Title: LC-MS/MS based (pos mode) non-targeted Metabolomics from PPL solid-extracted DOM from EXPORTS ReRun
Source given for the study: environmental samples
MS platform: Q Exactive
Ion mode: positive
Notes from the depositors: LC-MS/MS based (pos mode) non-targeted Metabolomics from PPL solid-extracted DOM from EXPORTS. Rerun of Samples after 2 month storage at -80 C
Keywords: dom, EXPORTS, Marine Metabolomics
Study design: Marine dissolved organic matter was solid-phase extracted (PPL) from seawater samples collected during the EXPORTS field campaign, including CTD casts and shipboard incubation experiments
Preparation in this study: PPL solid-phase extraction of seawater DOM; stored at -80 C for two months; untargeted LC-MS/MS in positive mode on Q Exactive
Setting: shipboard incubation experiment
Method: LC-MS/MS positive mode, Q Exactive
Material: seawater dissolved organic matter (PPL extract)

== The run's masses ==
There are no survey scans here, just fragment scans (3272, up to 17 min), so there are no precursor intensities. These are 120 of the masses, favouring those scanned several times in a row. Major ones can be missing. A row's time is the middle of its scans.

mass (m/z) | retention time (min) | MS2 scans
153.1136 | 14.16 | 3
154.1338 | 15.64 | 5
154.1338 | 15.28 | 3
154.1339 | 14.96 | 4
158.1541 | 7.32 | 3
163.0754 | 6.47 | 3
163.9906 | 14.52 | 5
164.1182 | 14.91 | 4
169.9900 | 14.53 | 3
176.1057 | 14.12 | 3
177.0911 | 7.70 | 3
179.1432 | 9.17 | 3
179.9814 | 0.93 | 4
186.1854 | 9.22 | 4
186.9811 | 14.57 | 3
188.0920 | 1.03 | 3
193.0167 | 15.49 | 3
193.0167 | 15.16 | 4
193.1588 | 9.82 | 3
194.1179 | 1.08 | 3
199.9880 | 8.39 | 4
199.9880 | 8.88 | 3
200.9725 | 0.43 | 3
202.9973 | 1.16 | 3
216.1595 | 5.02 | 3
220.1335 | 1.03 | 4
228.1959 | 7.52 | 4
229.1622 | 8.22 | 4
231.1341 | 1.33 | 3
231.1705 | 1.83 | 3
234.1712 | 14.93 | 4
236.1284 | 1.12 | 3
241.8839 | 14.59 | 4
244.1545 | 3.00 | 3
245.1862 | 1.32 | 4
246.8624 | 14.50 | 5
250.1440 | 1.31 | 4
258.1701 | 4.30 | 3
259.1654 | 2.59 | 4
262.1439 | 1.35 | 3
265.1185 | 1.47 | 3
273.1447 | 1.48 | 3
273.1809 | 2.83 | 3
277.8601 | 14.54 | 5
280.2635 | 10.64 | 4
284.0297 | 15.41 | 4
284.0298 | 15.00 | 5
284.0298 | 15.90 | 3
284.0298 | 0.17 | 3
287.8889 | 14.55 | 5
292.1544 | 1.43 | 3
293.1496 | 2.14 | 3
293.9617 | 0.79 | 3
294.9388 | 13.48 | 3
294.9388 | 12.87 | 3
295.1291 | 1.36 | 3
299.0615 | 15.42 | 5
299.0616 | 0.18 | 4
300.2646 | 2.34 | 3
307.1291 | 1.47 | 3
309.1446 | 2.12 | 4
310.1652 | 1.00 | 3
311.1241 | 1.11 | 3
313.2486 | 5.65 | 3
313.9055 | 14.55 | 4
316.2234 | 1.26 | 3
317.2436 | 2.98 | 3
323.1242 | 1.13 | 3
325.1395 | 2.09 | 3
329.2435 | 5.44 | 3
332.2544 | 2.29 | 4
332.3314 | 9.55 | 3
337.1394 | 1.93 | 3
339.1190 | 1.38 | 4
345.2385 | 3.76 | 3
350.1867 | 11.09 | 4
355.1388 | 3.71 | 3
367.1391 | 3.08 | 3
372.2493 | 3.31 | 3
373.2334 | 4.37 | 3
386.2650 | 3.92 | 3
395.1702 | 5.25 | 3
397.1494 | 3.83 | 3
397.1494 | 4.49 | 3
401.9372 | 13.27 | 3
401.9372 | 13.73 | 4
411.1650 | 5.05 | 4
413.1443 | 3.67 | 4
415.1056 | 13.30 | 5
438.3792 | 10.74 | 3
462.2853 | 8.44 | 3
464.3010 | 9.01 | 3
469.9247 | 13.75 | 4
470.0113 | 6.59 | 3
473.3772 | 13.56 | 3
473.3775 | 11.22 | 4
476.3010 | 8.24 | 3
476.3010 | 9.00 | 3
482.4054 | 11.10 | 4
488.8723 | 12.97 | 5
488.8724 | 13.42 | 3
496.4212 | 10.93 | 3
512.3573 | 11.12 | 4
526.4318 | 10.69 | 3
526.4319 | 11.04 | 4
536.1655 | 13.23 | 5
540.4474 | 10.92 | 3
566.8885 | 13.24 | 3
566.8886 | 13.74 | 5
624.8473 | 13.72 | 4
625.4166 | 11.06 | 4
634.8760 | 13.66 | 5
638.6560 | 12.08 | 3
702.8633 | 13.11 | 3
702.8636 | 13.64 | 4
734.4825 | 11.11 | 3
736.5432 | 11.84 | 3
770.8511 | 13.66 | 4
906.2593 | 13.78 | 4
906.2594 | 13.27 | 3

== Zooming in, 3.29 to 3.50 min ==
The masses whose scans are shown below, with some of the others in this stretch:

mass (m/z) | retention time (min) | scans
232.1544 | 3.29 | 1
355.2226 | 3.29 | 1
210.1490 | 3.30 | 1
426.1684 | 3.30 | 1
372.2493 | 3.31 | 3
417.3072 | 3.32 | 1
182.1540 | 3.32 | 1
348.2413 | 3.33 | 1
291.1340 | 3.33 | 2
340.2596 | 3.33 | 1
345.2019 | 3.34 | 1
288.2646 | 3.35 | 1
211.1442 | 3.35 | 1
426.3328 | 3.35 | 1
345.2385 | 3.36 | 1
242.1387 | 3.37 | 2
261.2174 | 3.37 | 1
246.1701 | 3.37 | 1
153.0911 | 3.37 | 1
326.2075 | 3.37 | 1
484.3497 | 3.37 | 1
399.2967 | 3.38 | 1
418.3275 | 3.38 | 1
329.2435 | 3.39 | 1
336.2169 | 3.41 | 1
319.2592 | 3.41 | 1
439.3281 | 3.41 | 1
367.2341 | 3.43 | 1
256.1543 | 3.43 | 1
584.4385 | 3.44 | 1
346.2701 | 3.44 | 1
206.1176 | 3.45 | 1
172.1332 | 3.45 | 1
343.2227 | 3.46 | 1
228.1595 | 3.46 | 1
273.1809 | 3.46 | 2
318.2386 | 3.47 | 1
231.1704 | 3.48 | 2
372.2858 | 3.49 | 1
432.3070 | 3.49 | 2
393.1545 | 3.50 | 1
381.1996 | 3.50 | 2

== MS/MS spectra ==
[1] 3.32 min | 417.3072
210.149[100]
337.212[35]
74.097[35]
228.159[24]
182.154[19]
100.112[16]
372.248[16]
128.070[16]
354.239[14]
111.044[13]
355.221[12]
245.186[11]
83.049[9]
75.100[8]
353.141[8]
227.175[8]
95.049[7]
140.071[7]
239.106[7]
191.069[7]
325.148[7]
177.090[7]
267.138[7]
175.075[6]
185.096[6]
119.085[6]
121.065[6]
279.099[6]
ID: Best ion formula, uncertain: C20H41N4O5+. This ion alone may not settle the call.

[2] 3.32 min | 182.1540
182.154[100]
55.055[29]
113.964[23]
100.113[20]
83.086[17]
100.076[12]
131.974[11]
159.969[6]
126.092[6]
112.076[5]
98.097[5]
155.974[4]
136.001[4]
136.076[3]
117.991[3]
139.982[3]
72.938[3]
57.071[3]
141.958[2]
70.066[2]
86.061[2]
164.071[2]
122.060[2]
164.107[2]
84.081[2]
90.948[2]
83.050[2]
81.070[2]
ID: Neutral losses: C4H8 to 126.092. Peaks explained: 100.113 C6H14N+, 55.055 C4H7+. Ion C11H20NO+, likely [M+H]+ of C11H19NO; structure open.

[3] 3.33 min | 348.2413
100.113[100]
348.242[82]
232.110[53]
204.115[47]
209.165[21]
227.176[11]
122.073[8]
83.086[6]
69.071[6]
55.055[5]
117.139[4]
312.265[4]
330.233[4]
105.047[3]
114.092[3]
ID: Peaks explained: 232.110 C11H19ClNO2+, 100.113 C6H14N+. Best ion formula, uncertain: C17H35ClN3O2+.
Possible structures for C17H34ClN3O2 [M+H]+ (probability):
- NCCCCCCNC(=O)CCCCC(=O)NCCCCCCl (in silico) (0.17)
- something else (0.83)

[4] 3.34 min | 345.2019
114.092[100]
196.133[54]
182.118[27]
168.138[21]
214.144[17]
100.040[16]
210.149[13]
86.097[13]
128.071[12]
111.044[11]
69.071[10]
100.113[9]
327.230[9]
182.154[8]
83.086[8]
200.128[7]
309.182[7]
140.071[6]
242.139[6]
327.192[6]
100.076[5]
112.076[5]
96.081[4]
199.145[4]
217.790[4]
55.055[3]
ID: Assigned ions: 196.133 C11H18NO2+, 114.092 C6H12NO+. Ion C16H29N2O6+, likely [M+H]+ of C16H28N2O6; structure open.

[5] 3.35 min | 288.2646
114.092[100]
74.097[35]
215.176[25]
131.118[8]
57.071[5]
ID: Fragments with one fitting formula: 131.118 C6H15N2O+, 114.092 C6H12NO+, 74.097 C4H12N+. Ranked ion formulas (unconfirmed): C15H34N3O2+, score 0.68. The first would be C15H33N3O2 as [M+H]+. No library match.

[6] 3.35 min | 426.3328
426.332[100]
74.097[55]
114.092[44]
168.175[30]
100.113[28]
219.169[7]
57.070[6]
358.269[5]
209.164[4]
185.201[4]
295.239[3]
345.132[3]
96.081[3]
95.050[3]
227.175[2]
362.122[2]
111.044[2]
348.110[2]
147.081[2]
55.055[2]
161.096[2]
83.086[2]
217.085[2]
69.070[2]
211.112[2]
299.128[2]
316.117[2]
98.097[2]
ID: Fragments with one fitting formula: 168.175 C11H22N+, 114.092 C6H12NO+, 100.113 C6H14N+, 74.097 C4H12N+, 57.070 C4H9+. Ranked ion formulas (unconfirmed): C23H44N3O4+, score 0.56. The first would be C23H43N3O4 as [M+H]+. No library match.

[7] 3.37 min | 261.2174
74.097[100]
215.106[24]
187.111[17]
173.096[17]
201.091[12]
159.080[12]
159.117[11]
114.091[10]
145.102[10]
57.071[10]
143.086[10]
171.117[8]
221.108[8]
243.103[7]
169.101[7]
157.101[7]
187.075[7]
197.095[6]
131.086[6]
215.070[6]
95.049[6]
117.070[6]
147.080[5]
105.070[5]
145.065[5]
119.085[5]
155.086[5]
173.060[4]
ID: Fragments with one fitting formula: 114.091 C6H12NO+, 74.097 C4H12N+. No confident formula. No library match.

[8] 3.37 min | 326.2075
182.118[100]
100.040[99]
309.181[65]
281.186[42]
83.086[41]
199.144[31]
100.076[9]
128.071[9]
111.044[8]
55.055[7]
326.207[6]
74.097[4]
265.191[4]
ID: Fragment formulas: 281.186 C15H25N2O3+, 199.144 C10H19N2O2+, 182.118 C10H16NO2+, 100.076 C5H10NO+, 100.040 C4H6NO2+, 83.086 C6H11+. The ion is C16H28N3O4+. Likely class: Carboxylic acids and derivatives.

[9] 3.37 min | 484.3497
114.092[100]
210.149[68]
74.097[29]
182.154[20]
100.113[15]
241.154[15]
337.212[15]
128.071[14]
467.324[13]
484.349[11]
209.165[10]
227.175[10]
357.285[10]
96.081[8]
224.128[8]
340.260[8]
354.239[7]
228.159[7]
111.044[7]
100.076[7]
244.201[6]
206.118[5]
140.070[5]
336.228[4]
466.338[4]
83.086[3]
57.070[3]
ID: Ion C24H46N5O5+, likely [M+H]+ of C24H45N5O5; structure open.

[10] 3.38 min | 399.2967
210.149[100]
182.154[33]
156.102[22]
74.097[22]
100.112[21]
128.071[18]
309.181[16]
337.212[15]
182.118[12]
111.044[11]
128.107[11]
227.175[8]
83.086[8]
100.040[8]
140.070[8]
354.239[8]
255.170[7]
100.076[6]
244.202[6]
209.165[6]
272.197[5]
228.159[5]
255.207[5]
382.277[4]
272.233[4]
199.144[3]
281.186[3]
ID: Fragment formulas: 210.149 C12H20NO2+, 182.154 C11H20NO+. Ion C20H39N4O4+, likely [M+H]+ of C20H38N4O4; structure open.

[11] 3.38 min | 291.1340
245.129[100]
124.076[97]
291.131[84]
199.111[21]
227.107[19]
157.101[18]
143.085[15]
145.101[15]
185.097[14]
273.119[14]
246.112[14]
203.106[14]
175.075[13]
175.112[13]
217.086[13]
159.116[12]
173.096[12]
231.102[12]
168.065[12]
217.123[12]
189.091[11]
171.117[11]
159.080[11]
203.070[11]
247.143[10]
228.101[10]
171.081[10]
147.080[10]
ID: Neutral losses: CH3NO to 246.112, CH2O2 to 245.129. Ranked ion formulas (unconfirmed): C15H19N2O4+, score 0.96. The first would be C15H18N2O4 as [M+H]+. If C15H19N2O4+: assigned product ions: 245.129 C14H17N2O2+, 157.101 C12H13+, 124.076 C7H10NO+. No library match.

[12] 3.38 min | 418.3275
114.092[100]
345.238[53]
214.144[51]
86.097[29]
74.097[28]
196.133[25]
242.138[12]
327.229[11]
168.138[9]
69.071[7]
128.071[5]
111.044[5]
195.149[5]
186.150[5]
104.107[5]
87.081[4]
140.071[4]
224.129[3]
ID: Fragments with one fitting formula: 168.138 C10H18NO+, 114.092 C6H12NO+, 86.097 C5H12N+, 74.097 C4H12N+, 69.071 C5H9+. No confident formula. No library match.

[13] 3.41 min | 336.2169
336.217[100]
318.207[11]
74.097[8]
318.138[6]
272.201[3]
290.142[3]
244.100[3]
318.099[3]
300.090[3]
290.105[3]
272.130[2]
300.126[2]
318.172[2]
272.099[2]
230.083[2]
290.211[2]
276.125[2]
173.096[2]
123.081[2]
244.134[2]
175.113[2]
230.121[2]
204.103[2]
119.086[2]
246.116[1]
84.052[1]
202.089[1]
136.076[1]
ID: Neutral losses: H2O to 318.207, CH2O2 to 290.211, CH2O2 + H2O to 272.201. Fragment formulas: 318.207 C19H28NO3+, 272.201 C18H26NO+, 74.097 C4H12N+. Ion C19H30NO4+, likely [M+H]+ of C19H29NO4; structure open.

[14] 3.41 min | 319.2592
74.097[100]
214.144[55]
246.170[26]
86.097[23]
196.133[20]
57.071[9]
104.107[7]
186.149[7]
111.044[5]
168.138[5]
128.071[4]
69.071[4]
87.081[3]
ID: Assigned ions: 246.170 C12H24NO4+, 86.097 C5H12N+, 74.097 C4H12N+, 57.071 C4H9+. Best ion formula, uncertain: C16H35N2O4+.

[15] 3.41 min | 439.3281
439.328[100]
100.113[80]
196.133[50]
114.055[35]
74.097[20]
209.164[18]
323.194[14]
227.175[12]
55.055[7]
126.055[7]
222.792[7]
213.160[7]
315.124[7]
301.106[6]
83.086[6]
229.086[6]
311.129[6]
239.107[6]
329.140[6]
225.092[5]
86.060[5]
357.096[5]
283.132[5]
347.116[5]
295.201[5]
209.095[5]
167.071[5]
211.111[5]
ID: Peaks explained: 196.133 C11H18NO2+, 126.055 C6H8NO2+, 114.055 C5H8NO2+, 100.113 C6H14N+, 74.097 C4H12N+, 55.055 C4H7+. Ion C23H43N4O4+, likely [M+H]+ of C23H42N4O4; structure open.
Possible structures for C23H42N4O4 [M+H]+ (probability):
- O=C1CCCCC(=O)NCCCCCCNC(=O)CCCC(=O)NCCCCCCN1 (in silico) (0.17)
- something else (0.83)

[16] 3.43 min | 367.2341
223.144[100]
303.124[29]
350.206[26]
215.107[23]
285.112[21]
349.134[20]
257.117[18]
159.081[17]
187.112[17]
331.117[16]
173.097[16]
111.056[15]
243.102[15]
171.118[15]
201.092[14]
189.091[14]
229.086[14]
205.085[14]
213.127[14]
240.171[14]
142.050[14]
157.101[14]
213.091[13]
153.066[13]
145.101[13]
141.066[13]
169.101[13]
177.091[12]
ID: The ion is C18H31N4O4+. This ion alone may not settle the call.

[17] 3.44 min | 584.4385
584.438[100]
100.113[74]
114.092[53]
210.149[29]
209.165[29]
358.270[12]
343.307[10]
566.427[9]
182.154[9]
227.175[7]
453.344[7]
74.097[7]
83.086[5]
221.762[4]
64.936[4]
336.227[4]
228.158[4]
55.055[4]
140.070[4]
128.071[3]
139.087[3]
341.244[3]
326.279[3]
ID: Assigned product ions: 114.092 C6H12NO+, 100.113 C6H14N+. Ion C30H58N5O6+, likely [M+H]+ of C30H57N5O6; structure open. Likely class: Fatty Acyls.

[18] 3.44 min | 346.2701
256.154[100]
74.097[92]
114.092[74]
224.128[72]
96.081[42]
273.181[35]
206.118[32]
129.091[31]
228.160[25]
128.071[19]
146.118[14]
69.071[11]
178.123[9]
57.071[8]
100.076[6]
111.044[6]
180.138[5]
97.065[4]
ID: Best ion formula, uncertain: C17H36N3O4+. This scan alone may not settle the call.

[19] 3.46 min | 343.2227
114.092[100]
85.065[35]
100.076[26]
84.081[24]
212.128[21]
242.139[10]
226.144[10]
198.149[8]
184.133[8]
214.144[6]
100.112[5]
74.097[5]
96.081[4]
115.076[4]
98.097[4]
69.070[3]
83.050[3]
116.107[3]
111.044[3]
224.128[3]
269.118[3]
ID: Assigned ions: 242.139 C12H20NO4+, 212.128 C11H18NO3+, 114.092 C6H12NO+, 100.076 C5H10NO+, 85.065 C5H9O+, 84.081 C5H10N+. Ion C17H31N2O5+, likely [M+H]+ of C17H30N2O5; structure open.

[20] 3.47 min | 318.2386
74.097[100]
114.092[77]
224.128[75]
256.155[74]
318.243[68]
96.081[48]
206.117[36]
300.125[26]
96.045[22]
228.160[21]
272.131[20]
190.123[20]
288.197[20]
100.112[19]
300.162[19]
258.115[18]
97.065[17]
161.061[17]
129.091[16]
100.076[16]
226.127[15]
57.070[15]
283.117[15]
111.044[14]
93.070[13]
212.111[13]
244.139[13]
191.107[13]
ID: Fragments with one fitting formula: 114.092 C6H12NO+, 100.112 C6H14N+, 96.081 C6H10N+, 96.045 C5H6NO+, 74.097 C4H12N+. Ranked ion formulas (unconfirmed): C15H32N3O4+, score 0.15. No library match.

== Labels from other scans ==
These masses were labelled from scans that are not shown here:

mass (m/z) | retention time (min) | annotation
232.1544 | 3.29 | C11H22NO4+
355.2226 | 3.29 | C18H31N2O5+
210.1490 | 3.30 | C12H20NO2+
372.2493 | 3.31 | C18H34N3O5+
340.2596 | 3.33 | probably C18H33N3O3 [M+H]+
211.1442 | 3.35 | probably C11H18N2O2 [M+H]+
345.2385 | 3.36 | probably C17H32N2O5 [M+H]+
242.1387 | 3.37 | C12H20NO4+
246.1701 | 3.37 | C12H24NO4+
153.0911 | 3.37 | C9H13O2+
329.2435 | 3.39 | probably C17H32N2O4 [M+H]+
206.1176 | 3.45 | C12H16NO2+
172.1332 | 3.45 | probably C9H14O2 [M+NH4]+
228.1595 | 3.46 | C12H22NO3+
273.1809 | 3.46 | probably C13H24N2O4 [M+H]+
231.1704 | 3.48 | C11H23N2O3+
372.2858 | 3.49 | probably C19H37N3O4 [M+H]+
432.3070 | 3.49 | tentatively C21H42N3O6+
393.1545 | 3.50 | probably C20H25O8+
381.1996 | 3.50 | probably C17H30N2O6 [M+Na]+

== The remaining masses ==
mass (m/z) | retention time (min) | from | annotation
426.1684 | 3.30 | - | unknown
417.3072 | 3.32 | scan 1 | tentatively C20H41N4O5+
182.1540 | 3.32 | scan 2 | probably C11H19NO [M+H]+
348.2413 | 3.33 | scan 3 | tentatively C17H35ClN3O2+
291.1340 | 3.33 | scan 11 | unknown
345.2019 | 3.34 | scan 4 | probably C16H28N2O6 [M+H]+
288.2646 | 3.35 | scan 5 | unknown
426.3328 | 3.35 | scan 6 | unknown
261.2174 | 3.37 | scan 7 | unknown
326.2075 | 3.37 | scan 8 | C16H28N3O4+
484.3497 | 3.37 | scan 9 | probably C24H45N5O5 [M+H]+
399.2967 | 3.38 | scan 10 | probably C20H38N4O4 [M+H]+
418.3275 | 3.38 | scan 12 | unknown
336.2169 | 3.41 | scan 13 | probably C19H29NO4 [M+H]+
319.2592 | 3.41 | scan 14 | tentatively C16H35N2O4+
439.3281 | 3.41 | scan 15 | probably C23H42N4O4 [M+H]+
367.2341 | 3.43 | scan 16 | probably C18H31N4O4+
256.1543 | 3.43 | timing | probably [M+H-NH3]+ of the molecule that gives 273.1809 (C13H24N2O4)
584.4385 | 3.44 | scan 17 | probably C30H57N5O6 [M+H]+
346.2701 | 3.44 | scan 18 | tentatively C17H36N3O4+
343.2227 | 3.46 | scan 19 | probably C17H30N2O5 [M+H]+
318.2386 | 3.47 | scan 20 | unknown

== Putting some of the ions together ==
- At 3.46 min, 2 masses probably come from one molecule, C13H24N2O4: 273.1809 [M+H]+ and 256.1543 [M+H-NH3]+.